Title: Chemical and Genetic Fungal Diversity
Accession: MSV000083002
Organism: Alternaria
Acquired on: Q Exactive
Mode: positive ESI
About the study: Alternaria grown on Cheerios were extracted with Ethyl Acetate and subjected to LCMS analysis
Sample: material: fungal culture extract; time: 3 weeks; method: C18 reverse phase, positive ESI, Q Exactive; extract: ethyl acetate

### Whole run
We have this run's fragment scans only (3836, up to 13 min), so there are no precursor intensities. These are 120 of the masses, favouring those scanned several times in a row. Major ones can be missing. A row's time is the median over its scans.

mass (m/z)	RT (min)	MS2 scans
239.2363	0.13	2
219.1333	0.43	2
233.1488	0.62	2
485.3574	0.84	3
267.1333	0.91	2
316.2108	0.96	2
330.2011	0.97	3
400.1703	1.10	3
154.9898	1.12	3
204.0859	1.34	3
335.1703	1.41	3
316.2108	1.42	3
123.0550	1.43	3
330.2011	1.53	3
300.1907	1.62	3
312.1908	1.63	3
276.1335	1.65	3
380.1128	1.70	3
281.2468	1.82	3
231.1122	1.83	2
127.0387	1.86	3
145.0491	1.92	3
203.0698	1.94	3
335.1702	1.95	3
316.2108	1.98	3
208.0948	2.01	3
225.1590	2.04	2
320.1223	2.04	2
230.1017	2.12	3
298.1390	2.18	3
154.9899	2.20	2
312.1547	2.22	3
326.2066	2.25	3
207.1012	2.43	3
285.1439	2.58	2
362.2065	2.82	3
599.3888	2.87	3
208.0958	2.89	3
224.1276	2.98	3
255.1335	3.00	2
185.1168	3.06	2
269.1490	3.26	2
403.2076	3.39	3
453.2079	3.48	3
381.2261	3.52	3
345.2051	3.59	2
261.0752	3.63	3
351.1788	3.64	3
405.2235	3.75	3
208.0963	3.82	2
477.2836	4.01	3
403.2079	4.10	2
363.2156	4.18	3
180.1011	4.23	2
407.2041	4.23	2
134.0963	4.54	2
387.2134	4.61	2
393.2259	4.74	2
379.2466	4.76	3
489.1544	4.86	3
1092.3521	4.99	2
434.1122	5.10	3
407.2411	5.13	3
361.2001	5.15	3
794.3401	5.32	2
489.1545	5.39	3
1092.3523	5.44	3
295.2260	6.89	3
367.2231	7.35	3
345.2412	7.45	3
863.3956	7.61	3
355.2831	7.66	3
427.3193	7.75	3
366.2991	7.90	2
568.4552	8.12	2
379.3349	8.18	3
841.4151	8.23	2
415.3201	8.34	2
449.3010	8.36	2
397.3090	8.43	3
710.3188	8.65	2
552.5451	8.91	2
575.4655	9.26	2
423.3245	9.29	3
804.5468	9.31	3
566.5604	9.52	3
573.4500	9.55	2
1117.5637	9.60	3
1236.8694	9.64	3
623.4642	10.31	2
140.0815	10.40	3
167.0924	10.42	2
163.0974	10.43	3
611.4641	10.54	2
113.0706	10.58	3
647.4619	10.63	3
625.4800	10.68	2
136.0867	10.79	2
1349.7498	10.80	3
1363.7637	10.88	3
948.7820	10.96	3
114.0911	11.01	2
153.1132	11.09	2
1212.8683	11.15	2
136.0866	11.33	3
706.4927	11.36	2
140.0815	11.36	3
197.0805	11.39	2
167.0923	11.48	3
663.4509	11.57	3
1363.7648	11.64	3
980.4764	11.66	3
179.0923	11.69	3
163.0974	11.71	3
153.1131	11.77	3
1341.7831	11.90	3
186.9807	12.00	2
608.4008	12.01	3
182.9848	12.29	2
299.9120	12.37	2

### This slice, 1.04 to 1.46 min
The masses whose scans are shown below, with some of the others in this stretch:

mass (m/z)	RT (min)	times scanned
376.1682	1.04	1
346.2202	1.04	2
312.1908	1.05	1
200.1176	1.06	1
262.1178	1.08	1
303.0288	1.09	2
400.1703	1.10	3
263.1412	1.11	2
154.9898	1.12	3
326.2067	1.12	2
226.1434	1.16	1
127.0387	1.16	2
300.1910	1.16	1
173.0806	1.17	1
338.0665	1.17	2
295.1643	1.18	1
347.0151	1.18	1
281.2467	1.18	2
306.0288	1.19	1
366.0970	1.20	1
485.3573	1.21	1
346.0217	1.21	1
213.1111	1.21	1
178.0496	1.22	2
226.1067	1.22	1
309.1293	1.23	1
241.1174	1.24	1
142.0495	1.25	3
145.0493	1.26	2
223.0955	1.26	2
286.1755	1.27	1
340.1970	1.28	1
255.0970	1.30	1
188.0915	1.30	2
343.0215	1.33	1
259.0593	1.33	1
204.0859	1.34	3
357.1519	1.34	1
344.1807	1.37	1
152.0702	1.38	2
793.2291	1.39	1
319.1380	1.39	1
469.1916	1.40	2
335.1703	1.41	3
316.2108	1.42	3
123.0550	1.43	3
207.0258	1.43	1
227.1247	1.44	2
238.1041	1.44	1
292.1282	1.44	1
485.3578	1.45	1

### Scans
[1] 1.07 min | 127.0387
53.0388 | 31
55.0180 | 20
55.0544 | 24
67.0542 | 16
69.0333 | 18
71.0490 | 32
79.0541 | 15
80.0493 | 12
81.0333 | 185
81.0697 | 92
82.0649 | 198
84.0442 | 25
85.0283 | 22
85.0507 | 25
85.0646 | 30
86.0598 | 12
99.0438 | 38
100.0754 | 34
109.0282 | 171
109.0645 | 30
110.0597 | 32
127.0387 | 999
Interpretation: The ion is C6H7O3+. May be an in-source fragment. (p = 1.00).
Peak assignments: m/z 127.0387 C6H7O3+ (precursor); m/z 109.0282 C6H5O2+ loss of H2O; m/z 99.0438 C5H7O2+ loss of CO; m/z 85.0283 C4H5O2+ loss of C2H2O; m/z 81.0333 C5H5O+ loss of CH2O2; m/z 71.0490 C4H7O+ loss of C2O2; m/z 69.0333 C4H5O+ loss of C2H2O2; m/z 55.0544 C4H7+ loss of C2O3; m/z 55.0180 C3H3O+ loss of C3H4O2; m/z 53.0388 C4H5+ loss of C2H2O3

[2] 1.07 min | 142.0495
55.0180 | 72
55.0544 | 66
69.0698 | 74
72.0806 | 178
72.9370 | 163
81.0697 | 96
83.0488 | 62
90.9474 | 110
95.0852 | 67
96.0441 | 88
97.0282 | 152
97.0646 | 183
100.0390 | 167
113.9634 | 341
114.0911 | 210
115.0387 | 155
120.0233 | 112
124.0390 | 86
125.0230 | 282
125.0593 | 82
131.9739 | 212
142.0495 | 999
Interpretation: The ion is C6H8NO3+. This scan alone may not settle the call.

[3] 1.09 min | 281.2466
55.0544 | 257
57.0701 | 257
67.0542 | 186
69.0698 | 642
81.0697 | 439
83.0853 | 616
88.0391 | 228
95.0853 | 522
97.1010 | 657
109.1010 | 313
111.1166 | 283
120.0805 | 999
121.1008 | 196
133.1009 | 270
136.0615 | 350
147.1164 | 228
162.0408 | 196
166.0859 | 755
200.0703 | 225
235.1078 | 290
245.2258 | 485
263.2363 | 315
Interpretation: Neutral losses: H2O to 263.2363, 2 H2O to 245.2258. Small ions: 121.1008 C9H13+, 111.1166 C8H15+, 109.1010 C8H13+, 97.1010 C7H13+, 95.0853 C7H11+, 83.0853 C6H11+, 81.0697 C6H9+, 69.0698 C5H9+, 67.0542 C5H7+, 57.0701 C4H9+, 55.0544 C4H7+. No formula scored well. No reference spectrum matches.

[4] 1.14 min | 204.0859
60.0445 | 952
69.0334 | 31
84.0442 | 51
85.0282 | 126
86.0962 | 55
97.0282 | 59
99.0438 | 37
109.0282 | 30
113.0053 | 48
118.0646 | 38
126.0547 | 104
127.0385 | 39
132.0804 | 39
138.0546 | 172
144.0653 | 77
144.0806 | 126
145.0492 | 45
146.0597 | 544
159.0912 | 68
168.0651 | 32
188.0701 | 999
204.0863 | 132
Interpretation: The ion is C8H14NO5+.

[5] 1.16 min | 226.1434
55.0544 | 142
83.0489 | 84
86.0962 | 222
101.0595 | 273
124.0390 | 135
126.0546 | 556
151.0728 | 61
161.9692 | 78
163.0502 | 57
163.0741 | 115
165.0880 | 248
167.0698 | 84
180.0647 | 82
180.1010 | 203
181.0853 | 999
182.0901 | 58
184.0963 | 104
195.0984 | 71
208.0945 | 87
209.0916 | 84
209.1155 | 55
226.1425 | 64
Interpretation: Tentative composition C12H20NO3+. (p = 0.81).
Peak assignments: m/z 226.1425 C12H20NO3+ (precursor); m/z 184.0963 C9H14NO3+ loss of C3H6; m/z 181.0853 C10H13O3+ loss of C2H7N; m/z 180.1010 C10H14NO2+ loss of C2H6O; m/z 167.0698 C9H11O3+ loss of C3H9N; m/z 163.0741 C10H11O2+; m/z 126.0546 C6H8NO2+; m/z 124.0390 C6H6NO2+; m/z 101.0595 C5H9O2+; m/z 86.0962 C5H12N+; m/z 83.0489 C5H7O+; m/z 55.0544 C4H7+

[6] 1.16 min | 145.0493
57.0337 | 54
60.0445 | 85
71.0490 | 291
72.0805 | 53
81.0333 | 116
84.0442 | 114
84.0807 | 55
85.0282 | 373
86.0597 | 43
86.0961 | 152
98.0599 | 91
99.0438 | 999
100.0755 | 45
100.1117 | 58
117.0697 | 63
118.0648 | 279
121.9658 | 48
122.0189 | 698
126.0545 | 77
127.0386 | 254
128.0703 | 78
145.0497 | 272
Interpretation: Neutral losses: H2O to 127.0386, CH2O2 to 99.0438, C2H4O2 to 85.0282, C2H2O3 to 71.0490. Small ions: 127.0386 C6H7O3+, 99.0438 C5H7O2+, 85.0282 C4H5O2+, 84.0442 C4H6NO+, 81.0333 C5H5O+, 71.0490 C4H7O+, 57.0337 C3H5O+. No formula scored well. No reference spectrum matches.

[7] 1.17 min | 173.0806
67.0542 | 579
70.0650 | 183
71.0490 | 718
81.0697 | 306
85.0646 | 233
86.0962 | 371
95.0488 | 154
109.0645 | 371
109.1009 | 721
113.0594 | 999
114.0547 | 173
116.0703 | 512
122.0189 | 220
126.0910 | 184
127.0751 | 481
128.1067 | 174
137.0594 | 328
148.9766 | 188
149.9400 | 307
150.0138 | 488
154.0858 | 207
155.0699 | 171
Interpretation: Neutral losses: 2 H2O to 137.0594, CH2O2 to 127.0751, C2H4O2 to 113.0594, CH2O2 + H2O to 109.0645. Small ions: 155.0699 C8H11O3+, 127.0751 C7H11O2+, 116.0703 C5H10NO2+, 114.0547 C5H8NO2+, 113.0594 C6H9O2+, 109.0645 C7H9O+, 95.0488 C6H7O+, 85.0646 C5H9O+, 81.0697 C6H9+, 71.0490 C4H7O+, 70.0650 C4H8N+, 67.0542 C5H7+. Often a marker: 70.0650 (proline immonium); isomers are possible. No formula scored well. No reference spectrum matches.

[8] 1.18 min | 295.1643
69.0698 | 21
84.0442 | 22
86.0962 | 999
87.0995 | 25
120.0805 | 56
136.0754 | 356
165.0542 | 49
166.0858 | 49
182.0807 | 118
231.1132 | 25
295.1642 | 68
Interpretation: [M+H]+ of C15H22N2O4; a weak lead is H-Leu-Tyr-OH, CC(C)CC(N)C(=O)NC(Cc1ccc(O)cc1)C(=O)O or something close to it. (p = 0.64). Class: Carboxylic acids and derivatives.
Peak assignments: m/z 295.1642 C15H23N2O4+ (precursor); m/z 182.0807 C9H12NO3+; m/z 166.0858 C9H12NO2+; m/z 165.0542 C9H9O3+; m/z 136.0754 C8H10NO+; m/z 120.0805 C8H10N+; m/z 86.0962 C5H12N+

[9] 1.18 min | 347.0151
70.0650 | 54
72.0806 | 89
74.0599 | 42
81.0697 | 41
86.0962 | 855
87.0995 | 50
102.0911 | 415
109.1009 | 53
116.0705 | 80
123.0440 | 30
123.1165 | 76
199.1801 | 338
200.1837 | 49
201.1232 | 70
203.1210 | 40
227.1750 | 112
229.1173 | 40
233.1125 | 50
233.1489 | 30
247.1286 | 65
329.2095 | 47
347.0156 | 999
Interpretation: Small ions: 123.1165 C9H15+, 116.0705 C5H10NO2+, 109.1009 C8H13+, 102.0911 C5H12NO+, 86.0962 C5H12N+, 72.0806 C4H10N+, 70.0650 C4H8N+. Often a marker: 86.0962 (leucine or isoleucine immonium); isomers are possible. No formula scored well. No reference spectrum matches.

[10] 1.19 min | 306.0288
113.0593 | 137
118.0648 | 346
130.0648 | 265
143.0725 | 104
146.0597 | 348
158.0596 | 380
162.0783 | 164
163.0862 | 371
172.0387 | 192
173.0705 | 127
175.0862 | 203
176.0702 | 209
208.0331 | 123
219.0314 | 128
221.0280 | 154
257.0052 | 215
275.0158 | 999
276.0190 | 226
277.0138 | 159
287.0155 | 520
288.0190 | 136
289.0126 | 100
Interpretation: Small ions: 130.0648 C9H8N+, 118.0648 C8H8N+, 113.0593 C6H9O2+. Often a marker: 130.0648 (indole methylene); isomers are possible. No formula scored well. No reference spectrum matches.

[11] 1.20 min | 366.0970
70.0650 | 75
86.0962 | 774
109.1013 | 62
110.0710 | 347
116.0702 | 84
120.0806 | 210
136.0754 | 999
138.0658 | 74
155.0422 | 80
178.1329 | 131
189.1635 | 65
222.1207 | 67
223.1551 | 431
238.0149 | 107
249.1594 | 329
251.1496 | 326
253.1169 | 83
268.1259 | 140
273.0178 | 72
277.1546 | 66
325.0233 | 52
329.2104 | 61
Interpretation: Small ions: 138.0658 C6H8N3O+, 136.0754 C8H10NO+, 120.0806 C8H10N+, 116.0702 C5H10NO2+, 110.0710 C5H8N3+, 109.1013 C8H13+, 86.0962 C5H12N+, 70.0650 C4H8N+. Often a marker: 136.0754 (tyrosine immonium), 120.0806 (phenylalanine immonium), 110.0710 (histidine immonium); isomers are possible. No formula scored well. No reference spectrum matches.

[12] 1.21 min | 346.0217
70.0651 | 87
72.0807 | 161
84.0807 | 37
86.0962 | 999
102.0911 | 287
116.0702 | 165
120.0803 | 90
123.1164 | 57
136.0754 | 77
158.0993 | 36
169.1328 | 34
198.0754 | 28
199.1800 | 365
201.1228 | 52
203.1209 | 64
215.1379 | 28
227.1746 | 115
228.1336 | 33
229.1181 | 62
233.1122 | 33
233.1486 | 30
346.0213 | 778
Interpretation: Small ions: 136.0754 C8H10NO+, 123.1164 C9H15+, 120.0803 C8H10N+, 116.0702 C5H10NO2+, 102.0911 C5H12NO+, 86.0962 C5H12N+, 72.0807 C4H10N+, 70.0651 C4H8N+. Often a marker: 86.0962 (leucine or isoleucine immonium); isomers are possible. No formula scored well. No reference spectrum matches.

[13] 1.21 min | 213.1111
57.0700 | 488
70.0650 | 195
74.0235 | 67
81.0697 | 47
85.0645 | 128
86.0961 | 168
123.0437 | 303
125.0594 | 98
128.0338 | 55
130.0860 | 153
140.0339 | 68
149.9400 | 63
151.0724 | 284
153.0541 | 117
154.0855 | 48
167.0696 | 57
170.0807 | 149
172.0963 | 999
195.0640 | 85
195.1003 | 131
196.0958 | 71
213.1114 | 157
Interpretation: Neutral losses: H2O to 195.1003. Small ions: 172.0963 C8H14NO3+, 170.0807 C8H12NO3+, 153.0541 C8H9O3+, 140.0339 C6H6NO3+, 125.0594 C7H9O2+, 123.0437 C7H7O2+, 85.0645 C5H9O+, 70.0650 C4H8N+, 57.0700 C4H9+. Often a marker: 70.0650 (proline immonium); isomers are possible. No formula scored well. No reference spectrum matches.

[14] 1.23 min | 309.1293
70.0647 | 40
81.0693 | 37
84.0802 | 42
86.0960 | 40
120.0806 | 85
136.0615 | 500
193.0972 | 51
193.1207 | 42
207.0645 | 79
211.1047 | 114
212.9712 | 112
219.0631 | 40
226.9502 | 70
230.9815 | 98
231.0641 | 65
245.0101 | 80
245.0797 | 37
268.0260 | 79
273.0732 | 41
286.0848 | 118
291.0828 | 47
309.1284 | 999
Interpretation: Small ions: 136.0615 C5H6N5+, 86.0960 C5H12N+, 84.0802 C5H10N+, 81.0693 C6H9+, 70.0647 C4H8N+. Often a marker: 136.0615 (protonated adenine); isomers are possible. No formula scored well. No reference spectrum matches.

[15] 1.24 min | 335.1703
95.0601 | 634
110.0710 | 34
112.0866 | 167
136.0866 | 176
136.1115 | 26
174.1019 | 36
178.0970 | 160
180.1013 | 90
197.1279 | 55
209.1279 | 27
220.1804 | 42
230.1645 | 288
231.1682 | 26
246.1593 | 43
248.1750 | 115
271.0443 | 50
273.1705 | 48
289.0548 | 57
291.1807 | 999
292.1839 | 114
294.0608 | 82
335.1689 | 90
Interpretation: Neutral losses: CO2 to 291.1807. Small ions: 136.0866 C7H10N3+, 112.0866 C5H10N3+, 95.0601 C5H7N2+. Tentative formulas, best first: C16H23N4O4+ 0.47. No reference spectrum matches.

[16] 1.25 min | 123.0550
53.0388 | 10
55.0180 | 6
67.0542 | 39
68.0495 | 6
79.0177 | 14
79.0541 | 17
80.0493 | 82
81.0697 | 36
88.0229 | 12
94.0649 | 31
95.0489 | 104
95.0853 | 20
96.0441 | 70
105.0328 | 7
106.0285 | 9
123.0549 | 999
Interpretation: The ion is C6H7N2O+.

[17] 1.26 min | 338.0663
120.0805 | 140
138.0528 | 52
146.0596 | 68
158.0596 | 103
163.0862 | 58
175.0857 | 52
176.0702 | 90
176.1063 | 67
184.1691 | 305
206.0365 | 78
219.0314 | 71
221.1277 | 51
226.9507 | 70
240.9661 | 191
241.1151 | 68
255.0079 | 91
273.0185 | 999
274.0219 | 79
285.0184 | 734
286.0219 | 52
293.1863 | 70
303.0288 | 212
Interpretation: Ion C12H18Cl2N3O4+, likely [M+NH4]+ of C12H14Cl2N2O4; structure open. (p = 0.84).
Peak assignments: m/z 303.0288 C12H13Cl2N2O3+ loss of H2O + NH3; m/z 285.0184 C12H11Cl2N2O2+ loss of 2 H2O + NH3; m/z 273.0185 C11H11Cl2N2O2+; m/z 255.0079 C11H9Cl2N2O+; m/z 221.1277 C12H17N2O2+; m/z 219.0314 C11H8ClN2O+; m/z 206.0365 C11H9ClNO+; m/z 176.1063 C11H14NO+; m/z 176.0702 C10H10NO2+; m/z 175.0857 C10H11N2O+; m/z 163.0862 C9H11N2O+; m/z 158.0596 C10H8NO+; m/z 146.0596 C9H8NO+; m/z 120.0805 C8H10N+
Structure candidates for C12H14Cl2N2O4 [M+NH4]+, most likely first: 18% NC(=O)c1ccc(C(O)C(CO)NC(=O)C(Cl)Cl)cc1; 12% O=CNc1ccc(C(O)C(CO)NC(=O)C(Cl)Cl)cc1 (in silico); 70% not listed

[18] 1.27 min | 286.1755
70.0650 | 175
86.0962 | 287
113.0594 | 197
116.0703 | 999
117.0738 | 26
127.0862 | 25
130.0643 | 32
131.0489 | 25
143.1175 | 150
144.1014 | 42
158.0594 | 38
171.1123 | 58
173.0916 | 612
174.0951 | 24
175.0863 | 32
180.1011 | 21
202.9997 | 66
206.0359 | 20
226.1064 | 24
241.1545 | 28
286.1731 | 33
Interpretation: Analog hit: H-Gly-Gly-Pro-OH | NCC(=O)NCC(=O)N1CCCC1C(=O)O | [M+H]+ | delta +56.0626 | +C4H8. Ion C13H24N3O4+, neutral C13H23N3O4. The formula is firmer than the structure.
Peak assignments: m/z 286.1731 C13H24N3O4+ (precursor); m/z 241.1545 C12H21N2O3+ loss of CH3NO; m/z 173.0916 C7H13N2O3+; m/z 171.1123 C8H15N2O2+; m/z 143.1175 C7H15N2O+; m/z 127.0862 C6H11N2O+; m/z 116.0703 C5H10NO2+; m/z 70.0650 C4H8N+

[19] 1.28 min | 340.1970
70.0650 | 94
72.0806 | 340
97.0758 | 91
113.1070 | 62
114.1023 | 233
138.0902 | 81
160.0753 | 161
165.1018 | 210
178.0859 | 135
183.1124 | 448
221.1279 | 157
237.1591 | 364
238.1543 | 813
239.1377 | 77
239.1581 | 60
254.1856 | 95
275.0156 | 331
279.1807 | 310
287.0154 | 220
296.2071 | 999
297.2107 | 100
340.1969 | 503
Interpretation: Neutral losses: CO2 to 296.2071. Small ions: 165.1018 C9H13N2O+, 114.1023 C5H12N3+, 113.1070 C6H13N2+, 97.0758 C5H9N2+, 72.0806 C4H10N+, 70.0650 C4H8N+. Tentative formulas, best first: C15H26N5O4+ 0.29. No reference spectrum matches.

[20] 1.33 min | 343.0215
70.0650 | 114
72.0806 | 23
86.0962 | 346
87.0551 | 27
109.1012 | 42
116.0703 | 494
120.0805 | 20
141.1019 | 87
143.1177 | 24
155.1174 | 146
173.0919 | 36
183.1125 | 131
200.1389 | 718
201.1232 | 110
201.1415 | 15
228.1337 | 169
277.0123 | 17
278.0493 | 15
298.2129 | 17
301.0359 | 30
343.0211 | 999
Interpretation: Tentative composition C12H14Cl2N2NaO4+. Another ion of the same compound would help confirm this.

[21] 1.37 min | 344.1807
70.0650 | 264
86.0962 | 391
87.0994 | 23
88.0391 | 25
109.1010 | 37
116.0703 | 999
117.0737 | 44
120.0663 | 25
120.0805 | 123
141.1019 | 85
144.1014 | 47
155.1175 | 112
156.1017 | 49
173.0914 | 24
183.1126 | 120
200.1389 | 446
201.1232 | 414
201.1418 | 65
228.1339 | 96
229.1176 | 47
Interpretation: [M+H]+ of C15H25N3O6; a weak lead is Asp-Ile-Pro, CCC(C)C(NC(=O)C(N)CC(=O)O)C(=O)N1CCCC1C(=O)O or something close to it. (p = 0.52).
Peak assignments: m/z 229.1176 C10H17N2O4+; m/z 228.1339 C10H18N3O3+; m/z 201.1232 C9H17N2O3+; m/z 200.1389 C9H18N3O2+; m/z 183.1126 C9H15N2O2+; m/z 156.1017 C8H14NO2+; m/z 155.1175 C8H15N2O+; m/z 144.1014 C7H14NO2+; m/z 141.1019 C7H13N2O+; m/z 120.0805 C8H10N+; m/z 116.0703 C5H10NO2+; m/z 86.0962 C5H12N+; m/z 70.0650 C4H8N+
Structure candidates for C15H25N3O6 [M+H]+, most likely first: 33% Asp-Ile-Pro, CCC(C)C(NC(=O)C(N)CC(=O)O)C(=O)N1CCCC1C(=O)O; 5% Asp-Leu-Pro, CC(C)CC(NC(=O)C(N)CC(=O)O)C(=O)N1CCCC1C(=O)O; 62% not listed

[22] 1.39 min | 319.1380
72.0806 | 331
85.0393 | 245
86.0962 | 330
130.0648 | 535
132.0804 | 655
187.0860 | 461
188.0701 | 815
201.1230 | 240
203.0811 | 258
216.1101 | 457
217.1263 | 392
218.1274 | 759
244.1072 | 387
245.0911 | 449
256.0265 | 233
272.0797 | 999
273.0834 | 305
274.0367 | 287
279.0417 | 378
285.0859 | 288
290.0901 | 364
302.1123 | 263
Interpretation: Neutral losses: NH3 to 302.1123, C2H5NO2 to 244.1072. Small ions: 132.0804 C9H10N+, 130.0648 C9H8N+, 86.0962 C5H12N+, 85.0393 C3H5N2O+, 72.0806 C4H10N+. Often a marker: 130.0648 (indole methylene), 86.0962 (leucine or isoleucine immonium); isomers are possible. No formula scored well. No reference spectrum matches.

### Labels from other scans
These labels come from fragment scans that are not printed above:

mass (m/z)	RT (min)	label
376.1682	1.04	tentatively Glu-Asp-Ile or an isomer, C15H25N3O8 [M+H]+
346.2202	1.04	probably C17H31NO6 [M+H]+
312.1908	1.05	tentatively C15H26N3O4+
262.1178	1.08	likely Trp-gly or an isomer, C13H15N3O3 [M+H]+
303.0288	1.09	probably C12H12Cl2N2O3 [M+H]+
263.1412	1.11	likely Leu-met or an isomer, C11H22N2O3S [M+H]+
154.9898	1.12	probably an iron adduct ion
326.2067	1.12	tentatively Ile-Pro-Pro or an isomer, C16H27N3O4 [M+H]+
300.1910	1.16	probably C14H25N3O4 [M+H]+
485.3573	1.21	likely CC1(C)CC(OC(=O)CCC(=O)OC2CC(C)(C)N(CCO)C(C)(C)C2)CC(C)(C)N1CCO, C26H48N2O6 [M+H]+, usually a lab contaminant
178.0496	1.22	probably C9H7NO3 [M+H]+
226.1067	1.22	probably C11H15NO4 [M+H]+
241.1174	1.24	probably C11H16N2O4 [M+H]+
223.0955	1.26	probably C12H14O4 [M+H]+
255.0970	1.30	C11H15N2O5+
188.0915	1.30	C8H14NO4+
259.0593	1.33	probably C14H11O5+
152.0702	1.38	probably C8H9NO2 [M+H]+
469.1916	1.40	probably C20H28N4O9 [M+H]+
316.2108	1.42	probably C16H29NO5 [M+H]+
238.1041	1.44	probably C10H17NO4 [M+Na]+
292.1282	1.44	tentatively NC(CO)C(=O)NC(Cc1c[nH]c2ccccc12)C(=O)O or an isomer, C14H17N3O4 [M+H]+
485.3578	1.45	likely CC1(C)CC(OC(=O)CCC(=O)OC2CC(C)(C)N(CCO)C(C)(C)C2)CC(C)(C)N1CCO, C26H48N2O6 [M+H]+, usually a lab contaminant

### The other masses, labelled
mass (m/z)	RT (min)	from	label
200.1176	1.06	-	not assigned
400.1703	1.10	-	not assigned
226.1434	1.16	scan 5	tentatively C12H20NO3+
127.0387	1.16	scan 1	C6H7O3+
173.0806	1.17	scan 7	not assigned
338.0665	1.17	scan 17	probably C12H14Cl2N2O4 [M+NH4]+
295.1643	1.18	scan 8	tentatively H-Leu-Tyr-OH or an isomer, C15H22N2O4 [M+H]+
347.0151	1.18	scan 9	not assigned
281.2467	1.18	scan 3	not assigned
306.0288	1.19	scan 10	not assigned
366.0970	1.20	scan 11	not assigned
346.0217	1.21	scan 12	not assigned
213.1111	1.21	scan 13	not assigned
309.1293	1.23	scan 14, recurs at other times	not assigned (perhaps background, or a peak's tail)
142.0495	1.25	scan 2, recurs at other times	probably C6H8NO3+ (perhaps background, or a peak's tail)
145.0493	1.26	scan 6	not assigned
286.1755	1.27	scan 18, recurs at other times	probably C13H23N3O4 [M+H]+ (perhaps background, or a peak's tail)
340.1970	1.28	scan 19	not assigned
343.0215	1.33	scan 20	tentatively C12H14Cl2N2NaO4+
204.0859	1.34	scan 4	probably C8H14NO5+
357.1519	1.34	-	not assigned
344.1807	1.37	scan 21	tentatively Asp-Ile-Pro or an isomer, C15H25N3O6 [M+H]+
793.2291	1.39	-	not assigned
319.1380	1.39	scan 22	not assigned
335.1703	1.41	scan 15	not assigned
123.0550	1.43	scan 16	probably C6H7N2O+
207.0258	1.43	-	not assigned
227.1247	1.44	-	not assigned